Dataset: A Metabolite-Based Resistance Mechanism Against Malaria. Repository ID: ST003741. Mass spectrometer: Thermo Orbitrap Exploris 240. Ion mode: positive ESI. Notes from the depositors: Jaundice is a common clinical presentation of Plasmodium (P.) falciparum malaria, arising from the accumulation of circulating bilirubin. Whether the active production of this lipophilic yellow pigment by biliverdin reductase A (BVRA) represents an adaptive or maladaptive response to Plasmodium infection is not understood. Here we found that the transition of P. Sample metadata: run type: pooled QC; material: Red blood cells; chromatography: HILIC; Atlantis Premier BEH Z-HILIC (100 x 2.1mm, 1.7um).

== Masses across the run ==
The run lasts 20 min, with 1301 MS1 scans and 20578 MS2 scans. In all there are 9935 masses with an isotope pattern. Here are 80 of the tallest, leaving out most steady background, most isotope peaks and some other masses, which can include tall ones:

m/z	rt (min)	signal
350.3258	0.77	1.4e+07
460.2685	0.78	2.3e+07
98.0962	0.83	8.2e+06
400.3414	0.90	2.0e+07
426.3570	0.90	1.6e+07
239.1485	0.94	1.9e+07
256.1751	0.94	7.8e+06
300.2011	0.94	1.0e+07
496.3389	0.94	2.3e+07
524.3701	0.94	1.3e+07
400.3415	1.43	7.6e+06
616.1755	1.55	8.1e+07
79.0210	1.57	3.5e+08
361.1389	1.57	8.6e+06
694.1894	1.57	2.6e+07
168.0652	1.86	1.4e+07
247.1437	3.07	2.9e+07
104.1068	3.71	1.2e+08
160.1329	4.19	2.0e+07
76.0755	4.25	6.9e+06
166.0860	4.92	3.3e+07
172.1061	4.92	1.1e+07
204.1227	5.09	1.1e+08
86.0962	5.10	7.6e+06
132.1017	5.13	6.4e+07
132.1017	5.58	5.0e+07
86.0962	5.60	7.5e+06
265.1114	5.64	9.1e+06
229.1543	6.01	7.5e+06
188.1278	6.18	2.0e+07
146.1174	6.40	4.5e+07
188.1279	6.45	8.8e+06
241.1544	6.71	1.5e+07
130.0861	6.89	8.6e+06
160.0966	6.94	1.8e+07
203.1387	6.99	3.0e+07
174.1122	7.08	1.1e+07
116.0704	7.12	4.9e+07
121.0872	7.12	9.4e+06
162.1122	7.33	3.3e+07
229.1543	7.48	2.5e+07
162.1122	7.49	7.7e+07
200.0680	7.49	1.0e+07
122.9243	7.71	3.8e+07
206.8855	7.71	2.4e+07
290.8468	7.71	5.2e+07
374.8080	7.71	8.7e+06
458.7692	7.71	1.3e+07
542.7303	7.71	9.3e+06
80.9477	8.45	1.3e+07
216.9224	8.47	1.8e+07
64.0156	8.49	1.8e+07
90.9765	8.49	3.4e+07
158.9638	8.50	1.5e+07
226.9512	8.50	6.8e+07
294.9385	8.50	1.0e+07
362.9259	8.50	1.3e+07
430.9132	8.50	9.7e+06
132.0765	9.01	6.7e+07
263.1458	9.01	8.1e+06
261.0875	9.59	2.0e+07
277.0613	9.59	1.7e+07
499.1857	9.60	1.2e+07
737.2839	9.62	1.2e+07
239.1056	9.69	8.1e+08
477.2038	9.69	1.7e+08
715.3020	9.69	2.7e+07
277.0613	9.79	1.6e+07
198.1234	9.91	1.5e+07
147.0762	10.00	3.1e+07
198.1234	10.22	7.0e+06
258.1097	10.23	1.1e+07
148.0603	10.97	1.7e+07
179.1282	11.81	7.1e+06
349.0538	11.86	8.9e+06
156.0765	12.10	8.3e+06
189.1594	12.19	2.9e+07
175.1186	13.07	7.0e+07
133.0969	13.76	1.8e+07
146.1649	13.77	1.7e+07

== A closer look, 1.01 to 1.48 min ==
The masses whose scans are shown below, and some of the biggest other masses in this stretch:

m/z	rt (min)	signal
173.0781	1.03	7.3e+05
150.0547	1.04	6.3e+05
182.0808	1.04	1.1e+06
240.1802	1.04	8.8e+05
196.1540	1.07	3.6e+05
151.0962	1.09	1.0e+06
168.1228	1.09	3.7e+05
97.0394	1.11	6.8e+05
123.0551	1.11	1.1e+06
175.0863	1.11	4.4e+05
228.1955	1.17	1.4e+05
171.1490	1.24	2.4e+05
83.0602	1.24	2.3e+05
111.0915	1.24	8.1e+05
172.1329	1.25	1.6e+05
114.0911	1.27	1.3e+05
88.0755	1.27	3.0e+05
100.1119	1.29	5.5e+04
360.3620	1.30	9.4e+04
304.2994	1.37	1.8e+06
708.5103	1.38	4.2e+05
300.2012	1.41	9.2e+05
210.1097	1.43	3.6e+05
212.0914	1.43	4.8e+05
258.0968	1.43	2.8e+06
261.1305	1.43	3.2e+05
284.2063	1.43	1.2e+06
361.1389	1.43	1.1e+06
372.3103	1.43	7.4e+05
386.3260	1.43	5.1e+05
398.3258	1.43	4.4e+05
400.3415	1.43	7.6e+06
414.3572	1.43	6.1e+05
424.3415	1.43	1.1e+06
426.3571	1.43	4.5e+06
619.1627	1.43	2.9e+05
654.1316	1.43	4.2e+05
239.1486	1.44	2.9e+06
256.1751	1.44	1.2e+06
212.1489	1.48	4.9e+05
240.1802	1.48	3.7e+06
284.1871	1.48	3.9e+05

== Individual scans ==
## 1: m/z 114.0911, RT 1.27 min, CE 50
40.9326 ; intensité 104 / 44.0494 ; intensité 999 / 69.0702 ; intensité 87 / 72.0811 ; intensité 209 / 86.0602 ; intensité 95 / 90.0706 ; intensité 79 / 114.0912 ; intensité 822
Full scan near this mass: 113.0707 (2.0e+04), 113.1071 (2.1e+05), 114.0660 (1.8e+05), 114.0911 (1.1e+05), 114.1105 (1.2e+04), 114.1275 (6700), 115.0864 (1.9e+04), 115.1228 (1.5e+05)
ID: Composition C6H12NO+; not identified further. Confidence 0.97.
Peak formulas, by exact mass: m/z 114.0912 C6H12NO+ (precursor); m/z 86.0602 C4H8NO+; m/z 72.0811 C4H10N+; m/z 69.0702 C5H9+; m/z 44.0494 C2H6N+

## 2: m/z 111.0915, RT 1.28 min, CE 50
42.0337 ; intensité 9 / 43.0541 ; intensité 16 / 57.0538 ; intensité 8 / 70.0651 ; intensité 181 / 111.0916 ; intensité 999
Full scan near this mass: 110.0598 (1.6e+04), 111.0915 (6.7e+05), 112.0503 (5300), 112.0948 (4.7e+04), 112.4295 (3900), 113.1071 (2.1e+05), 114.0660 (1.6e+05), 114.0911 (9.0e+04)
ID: Composition C6H11N2+; not identified further. Confidence 0.99.
Peak formulas, by exact mass: m/z 111.0916 C6H11N2+ (precursor); m/z 70.0651 C4H8N+; m/z 43.0541 C3H7+; m/z 42.0337 C2H4N+

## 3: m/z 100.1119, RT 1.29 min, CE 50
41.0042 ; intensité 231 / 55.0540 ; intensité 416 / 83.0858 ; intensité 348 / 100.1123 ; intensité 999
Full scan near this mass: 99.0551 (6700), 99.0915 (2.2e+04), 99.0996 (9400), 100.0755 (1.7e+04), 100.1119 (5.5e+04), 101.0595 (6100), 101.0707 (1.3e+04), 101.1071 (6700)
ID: Composition C6H14N+; not identified further. Confidence 1.00.
Peak formulas, by exact mass: m/z 100.1123 C6H14N+ (precursor); m/z 83.0858 C6H11+; m/z 55.0540 C4H7+

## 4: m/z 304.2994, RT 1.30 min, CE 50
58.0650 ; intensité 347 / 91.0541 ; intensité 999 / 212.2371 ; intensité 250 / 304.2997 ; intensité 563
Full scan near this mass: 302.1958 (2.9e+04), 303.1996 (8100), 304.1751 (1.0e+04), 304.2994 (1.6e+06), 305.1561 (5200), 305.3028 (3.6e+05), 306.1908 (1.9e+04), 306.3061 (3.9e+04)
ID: Benzododecinium, CCCCCCCCCCCC[N+](C)(C)Cc1ccccc1 or a close isomer (C21H38N, [M]+). Confidence 0.97. Likely class: Benzene and substituted derivatives.
Peak formulas, by exact mass: m/z 304.2997 C21H38N+ (precursor); m/z 212.2371 C14H30N+; m/z 91.0541 C7H7+; m/z 58.0650 C3H8N+

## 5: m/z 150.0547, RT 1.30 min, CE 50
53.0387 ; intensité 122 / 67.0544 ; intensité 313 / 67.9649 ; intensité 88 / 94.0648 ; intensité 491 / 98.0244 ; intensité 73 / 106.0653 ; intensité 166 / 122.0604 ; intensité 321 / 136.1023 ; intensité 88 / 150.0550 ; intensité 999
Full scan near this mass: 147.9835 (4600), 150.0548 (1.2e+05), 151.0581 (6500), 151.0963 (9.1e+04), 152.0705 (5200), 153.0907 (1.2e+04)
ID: Composition C8H8NO2+; not identified further. Confidence 1.00. Likely class: Pyridines and derivatives.
Peak formulas, by exact mass: m/z 150.0550 C8H8NO2+ (precursor); m/z 122.0604 C7H8NO+; m/z 106.0653 C7H8N+; m/z 98.0244 C4H4NO2+; m/z 94.0648 C6H8N+; m/z 67.0544 C5H7+; m/z 53.0387 C4H5+

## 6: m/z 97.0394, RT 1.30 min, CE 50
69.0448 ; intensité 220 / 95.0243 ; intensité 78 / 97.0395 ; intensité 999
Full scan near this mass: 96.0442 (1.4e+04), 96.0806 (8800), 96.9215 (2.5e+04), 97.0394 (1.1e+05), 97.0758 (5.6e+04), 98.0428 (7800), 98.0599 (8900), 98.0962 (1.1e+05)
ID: C4H5N2O+; most likely C4H4N2O as [M+H]+. No structure assigned. Confidence 0.90.
Peak formulas, by exact mass: m/z 97.0395 C4H5N2O+ (precursor); m/z 69.0448 C3H5N2+

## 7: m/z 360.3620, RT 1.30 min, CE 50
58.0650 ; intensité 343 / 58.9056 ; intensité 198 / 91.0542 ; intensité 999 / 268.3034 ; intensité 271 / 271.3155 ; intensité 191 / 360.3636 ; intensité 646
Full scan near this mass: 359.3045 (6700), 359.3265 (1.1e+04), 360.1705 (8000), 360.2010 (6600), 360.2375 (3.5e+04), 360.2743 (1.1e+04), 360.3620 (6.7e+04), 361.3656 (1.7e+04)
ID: Composition C25H46N+; not identified further. Confidence 1.00.
Peak formulas, by exact mass: m/z 360.3636 C25H46N+ (precursor); m/z 91.0542 C7H7+; m/z 58.0650 C3H8N+

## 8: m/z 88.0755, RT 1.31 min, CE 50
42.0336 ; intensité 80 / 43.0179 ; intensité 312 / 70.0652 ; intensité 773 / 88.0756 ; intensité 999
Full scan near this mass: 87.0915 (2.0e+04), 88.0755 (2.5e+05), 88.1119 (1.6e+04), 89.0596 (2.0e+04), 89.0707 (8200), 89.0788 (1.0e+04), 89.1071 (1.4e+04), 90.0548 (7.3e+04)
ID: C4H10NO+; most likely C4H9NO as [M+H]+. No structure assigned. Confidence 0.92.
Peak formulas, by exact mass: m/z 88.0756 C4H10NO+ (precursor); m/z 70.0652 C4H8N+; m/z 43.0179 C2H3O+; m/z 42.0336 C2H4N+
Structure candidates for C4H9NO [M+H]+, most likely first: Dimethylacetamide, CC(=O)N(C)C, p=0.15; N-ethylacetamide, CCNC(C)=O, p=0.06; 2-(1-Aziridinyl)ethanol, OCCN1CC1, p=0.04; something else, p=0.75

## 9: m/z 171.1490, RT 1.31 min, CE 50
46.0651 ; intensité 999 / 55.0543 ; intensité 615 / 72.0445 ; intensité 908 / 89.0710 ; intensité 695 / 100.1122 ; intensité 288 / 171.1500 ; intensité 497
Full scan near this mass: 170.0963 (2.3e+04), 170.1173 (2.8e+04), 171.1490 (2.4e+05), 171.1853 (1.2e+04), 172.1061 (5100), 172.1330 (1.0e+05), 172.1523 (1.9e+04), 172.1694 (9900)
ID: C9H19N2O+; most likely C9H18N2O as [M+H]+. No structure assigned. Confidence 0.99.
Peak formulas, by exact mass: m/z 171.1500 C9H19N2O+ (precursor); m/z 100.1122 C6H14N+; m/z 89.0710 C3H9N2O+; m/z 72.0445 C3H6NO+; m/z 55.0543 C4H7+; m/z 46.0651 C2H8N+
Structure candidates for C9H18N2O [M+H]+, most likely first: 3-Cyclohexyl-1,1-dimethylurea, CN(C)C(=O)NC1CCCCC1, p=0.19; something else, p=0.81

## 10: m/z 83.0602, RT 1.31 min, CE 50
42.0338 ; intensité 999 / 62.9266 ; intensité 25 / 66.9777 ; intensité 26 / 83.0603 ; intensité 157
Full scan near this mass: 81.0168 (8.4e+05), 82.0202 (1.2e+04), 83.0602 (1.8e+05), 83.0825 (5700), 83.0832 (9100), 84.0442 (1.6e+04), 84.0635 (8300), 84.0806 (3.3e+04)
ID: Composition C4H7N2+; not identified further. Confidence 0.99.
Peak formulas, by exact mass: m/z 83.0603 C4H7N2+ (precursor); m/z 42.0338 C2H4N+

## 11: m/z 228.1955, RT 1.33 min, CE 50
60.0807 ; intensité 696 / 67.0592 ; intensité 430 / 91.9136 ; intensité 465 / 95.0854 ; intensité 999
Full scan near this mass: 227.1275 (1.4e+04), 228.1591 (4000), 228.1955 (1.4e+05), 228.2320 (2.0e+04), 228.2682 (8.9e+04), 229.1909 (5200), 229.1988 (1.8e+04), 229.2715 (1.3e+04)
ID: Composition C13H26NO2+; not identified further. Confidence 0.98.
Peak formulas, by exact mass: m/z 95.0854 C7H11+; m/z 60.0807 C3H10N+

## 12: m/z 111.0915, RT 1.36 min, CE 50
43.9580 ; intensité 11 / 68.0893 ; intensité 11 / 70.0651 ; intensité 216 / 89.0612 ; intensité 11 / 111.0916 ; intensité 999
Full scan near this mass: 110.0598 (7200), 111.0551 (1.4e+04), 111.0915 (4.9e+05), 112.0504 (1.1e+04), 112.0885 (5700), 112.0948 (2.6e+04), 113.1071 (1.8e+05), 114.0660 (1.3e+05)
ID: Composition C6H11N2+; not identified further. Confidence 0.99.
Peak formulas, by exact mass: m/z 111.0916 C6H11N2+ (precursor); m/z 70.0651 C4H8N+

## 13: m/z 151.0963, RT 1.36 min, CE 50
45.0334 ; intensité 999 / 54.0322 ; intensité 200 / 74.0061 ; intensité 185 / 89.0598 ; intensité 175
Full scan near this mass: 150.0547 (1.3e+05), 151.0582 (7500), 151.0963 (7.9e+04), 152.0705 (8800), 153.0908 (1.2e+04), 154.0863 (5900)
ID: C6H15O4+; most likely C6H14O4 as [M+H]+. No structure assigned. Confidence 0.92.
Peak formulas, by exact mass: m/z 89.0598 C4H9O2+; m/z 45.0334 C2H5O+
Structure candidates for C6H14O4 [M+H]+, most likely first: Triethylene glycol, OCCOCCOCCO, p=0.35; something else, p=0.65

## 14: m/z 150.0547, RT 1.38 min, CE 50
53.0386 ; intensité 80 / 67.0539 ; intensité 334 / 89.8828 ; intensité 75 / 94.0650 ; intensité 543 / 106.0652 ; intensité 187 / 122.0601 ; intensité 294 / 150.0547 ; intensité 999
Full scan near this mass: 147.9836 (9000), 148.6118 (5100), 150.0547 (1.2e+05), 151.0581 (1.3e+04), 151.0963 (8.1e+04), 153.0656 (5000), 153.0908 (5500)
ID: Composition C8H8NO2+; not identified further. Confidence 1.00. Likely class: Pyridines and derivatives.
Peak formulas, by exact mass: m/z 150.0547 C8H8NO2+ (precursor); m/z 122.0601 C7H8NO+; m/z 106.0652 C7H8N+; m/z 94.0650 C6H8N+; m/z 67.0539 C5H7+; m/z 53.0386 C4H5+

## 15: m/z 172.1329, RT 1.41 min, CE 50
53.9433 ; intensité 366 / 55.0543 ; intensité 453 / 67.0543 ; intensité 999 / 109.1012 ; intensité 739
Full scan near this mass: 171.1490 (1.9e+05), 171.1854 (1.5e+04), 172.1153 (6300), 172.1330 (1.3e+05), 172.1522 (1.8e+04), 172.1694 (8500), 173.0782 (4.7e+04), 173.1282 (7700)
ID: Composition C9H18NO2+; not identified further. Confidence 1.00.
Peak formulas, by exact mass: m/z 109.1012 C8H13+; m/z 67.0543 C5H7+; m/z 55.0543 C4H7+

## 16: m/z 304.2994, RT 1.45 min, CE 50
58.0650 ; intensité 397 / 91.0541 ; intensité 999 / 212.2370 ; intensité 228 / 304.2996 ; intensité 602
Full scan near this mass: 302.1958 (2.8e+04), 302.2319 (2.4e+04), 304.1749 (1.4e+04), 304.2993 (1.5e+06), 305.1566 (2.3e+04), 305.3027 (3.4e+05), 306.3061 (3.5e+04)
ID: Composition C21H38N+; not identified further. Confidence 1.00.
Peak formulas, by exact mass: m/z 304.2996 C21H38N+ (precursor); m/z 212.2370 C14H30N+; m/z 91.0541 C7H7+; m/z 58.0650 C3H8N+

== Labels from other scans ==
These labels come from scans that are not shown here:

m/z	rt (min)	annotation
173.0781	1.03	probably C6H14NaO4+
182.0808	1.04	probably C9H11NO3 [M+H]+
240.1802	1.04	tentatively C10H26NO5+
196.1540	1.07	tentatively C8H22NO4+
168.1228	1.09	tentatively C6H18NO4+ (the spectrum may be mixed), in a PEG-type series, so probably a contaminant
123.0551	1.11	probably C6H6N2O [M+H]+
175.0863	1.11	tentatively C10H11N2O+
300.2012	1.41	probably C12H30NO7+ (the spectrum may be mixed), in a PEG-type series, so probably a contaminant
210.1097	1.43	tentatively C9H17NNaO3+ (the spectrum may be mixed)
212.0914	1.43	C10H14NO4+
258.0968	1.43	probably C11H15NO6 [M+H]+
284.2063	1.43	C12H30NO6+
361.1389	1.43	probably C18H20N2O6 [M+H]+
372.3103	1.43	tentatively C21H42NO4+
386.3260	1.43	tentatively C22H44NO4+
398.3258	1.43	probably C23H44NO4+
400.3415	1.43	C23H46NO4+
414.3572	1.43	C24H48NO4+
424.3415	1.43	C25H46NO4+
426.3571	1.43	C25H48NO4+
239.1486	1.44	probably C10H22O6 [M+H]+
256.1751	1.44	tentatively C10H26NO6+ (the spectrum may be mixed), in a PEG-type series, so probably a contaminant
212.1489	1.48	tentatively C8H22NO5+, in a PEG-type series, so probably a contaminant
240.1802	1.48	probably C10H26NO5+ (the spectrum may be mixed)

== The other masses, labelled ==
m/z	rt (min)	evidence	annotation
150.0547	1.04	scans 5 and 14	C8H8NO2+
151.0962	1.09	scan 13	probably C6H14O4 [M+H]+
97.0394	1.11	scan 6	probably C4H4N2O [M+H]+
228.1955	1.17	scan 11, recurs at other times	C13H26NO2+ (perhaps background, or a peak's tail)
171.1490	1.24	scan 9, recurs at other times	probably C9H18N2O [M+H]+ (perhaps background, or a peak's tail)
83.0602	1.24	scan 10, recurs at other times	C4H7N2+ (perhaps background, or a peak's tail)
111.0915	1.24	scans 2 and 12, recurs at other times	C6H11N2+ (perhaps background, or a peak's tail)
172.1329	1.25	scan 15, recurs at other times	C9H18NO2+ (perhaps background, or a peak's tail)
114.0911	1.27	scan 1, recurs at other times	C6H12NO+ (perhaps background, or a peak's tail)
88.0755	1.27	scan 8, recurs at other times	probably C4H9NO [M+H]+ (perhaps background, or a peak's tail)
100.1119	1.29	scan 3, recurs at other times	C6H14N+ (perhaps background, or a peak's tail)
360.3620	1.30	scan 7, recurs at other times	C25H46N+ (perhaps background, or a peak's tail)
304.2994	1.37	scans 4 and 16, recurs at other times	Benzododecinium or an isomer, C21H38N [M]+, usually a lab contaminant (perhaps background, or a peak's tail)
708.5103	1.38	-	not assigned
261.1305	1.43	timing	probably [M+Na]+ of the molecule that gives 239.1486 (C10H22O6)
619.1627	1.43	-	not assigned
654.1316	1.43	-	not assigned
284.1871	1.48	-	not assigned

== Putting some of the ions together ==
- At 1.44 min, 2 masses probably come from one molecule, C10H22O6: 239.1486 [M+H]+ and 261.1305 [M+Na]+.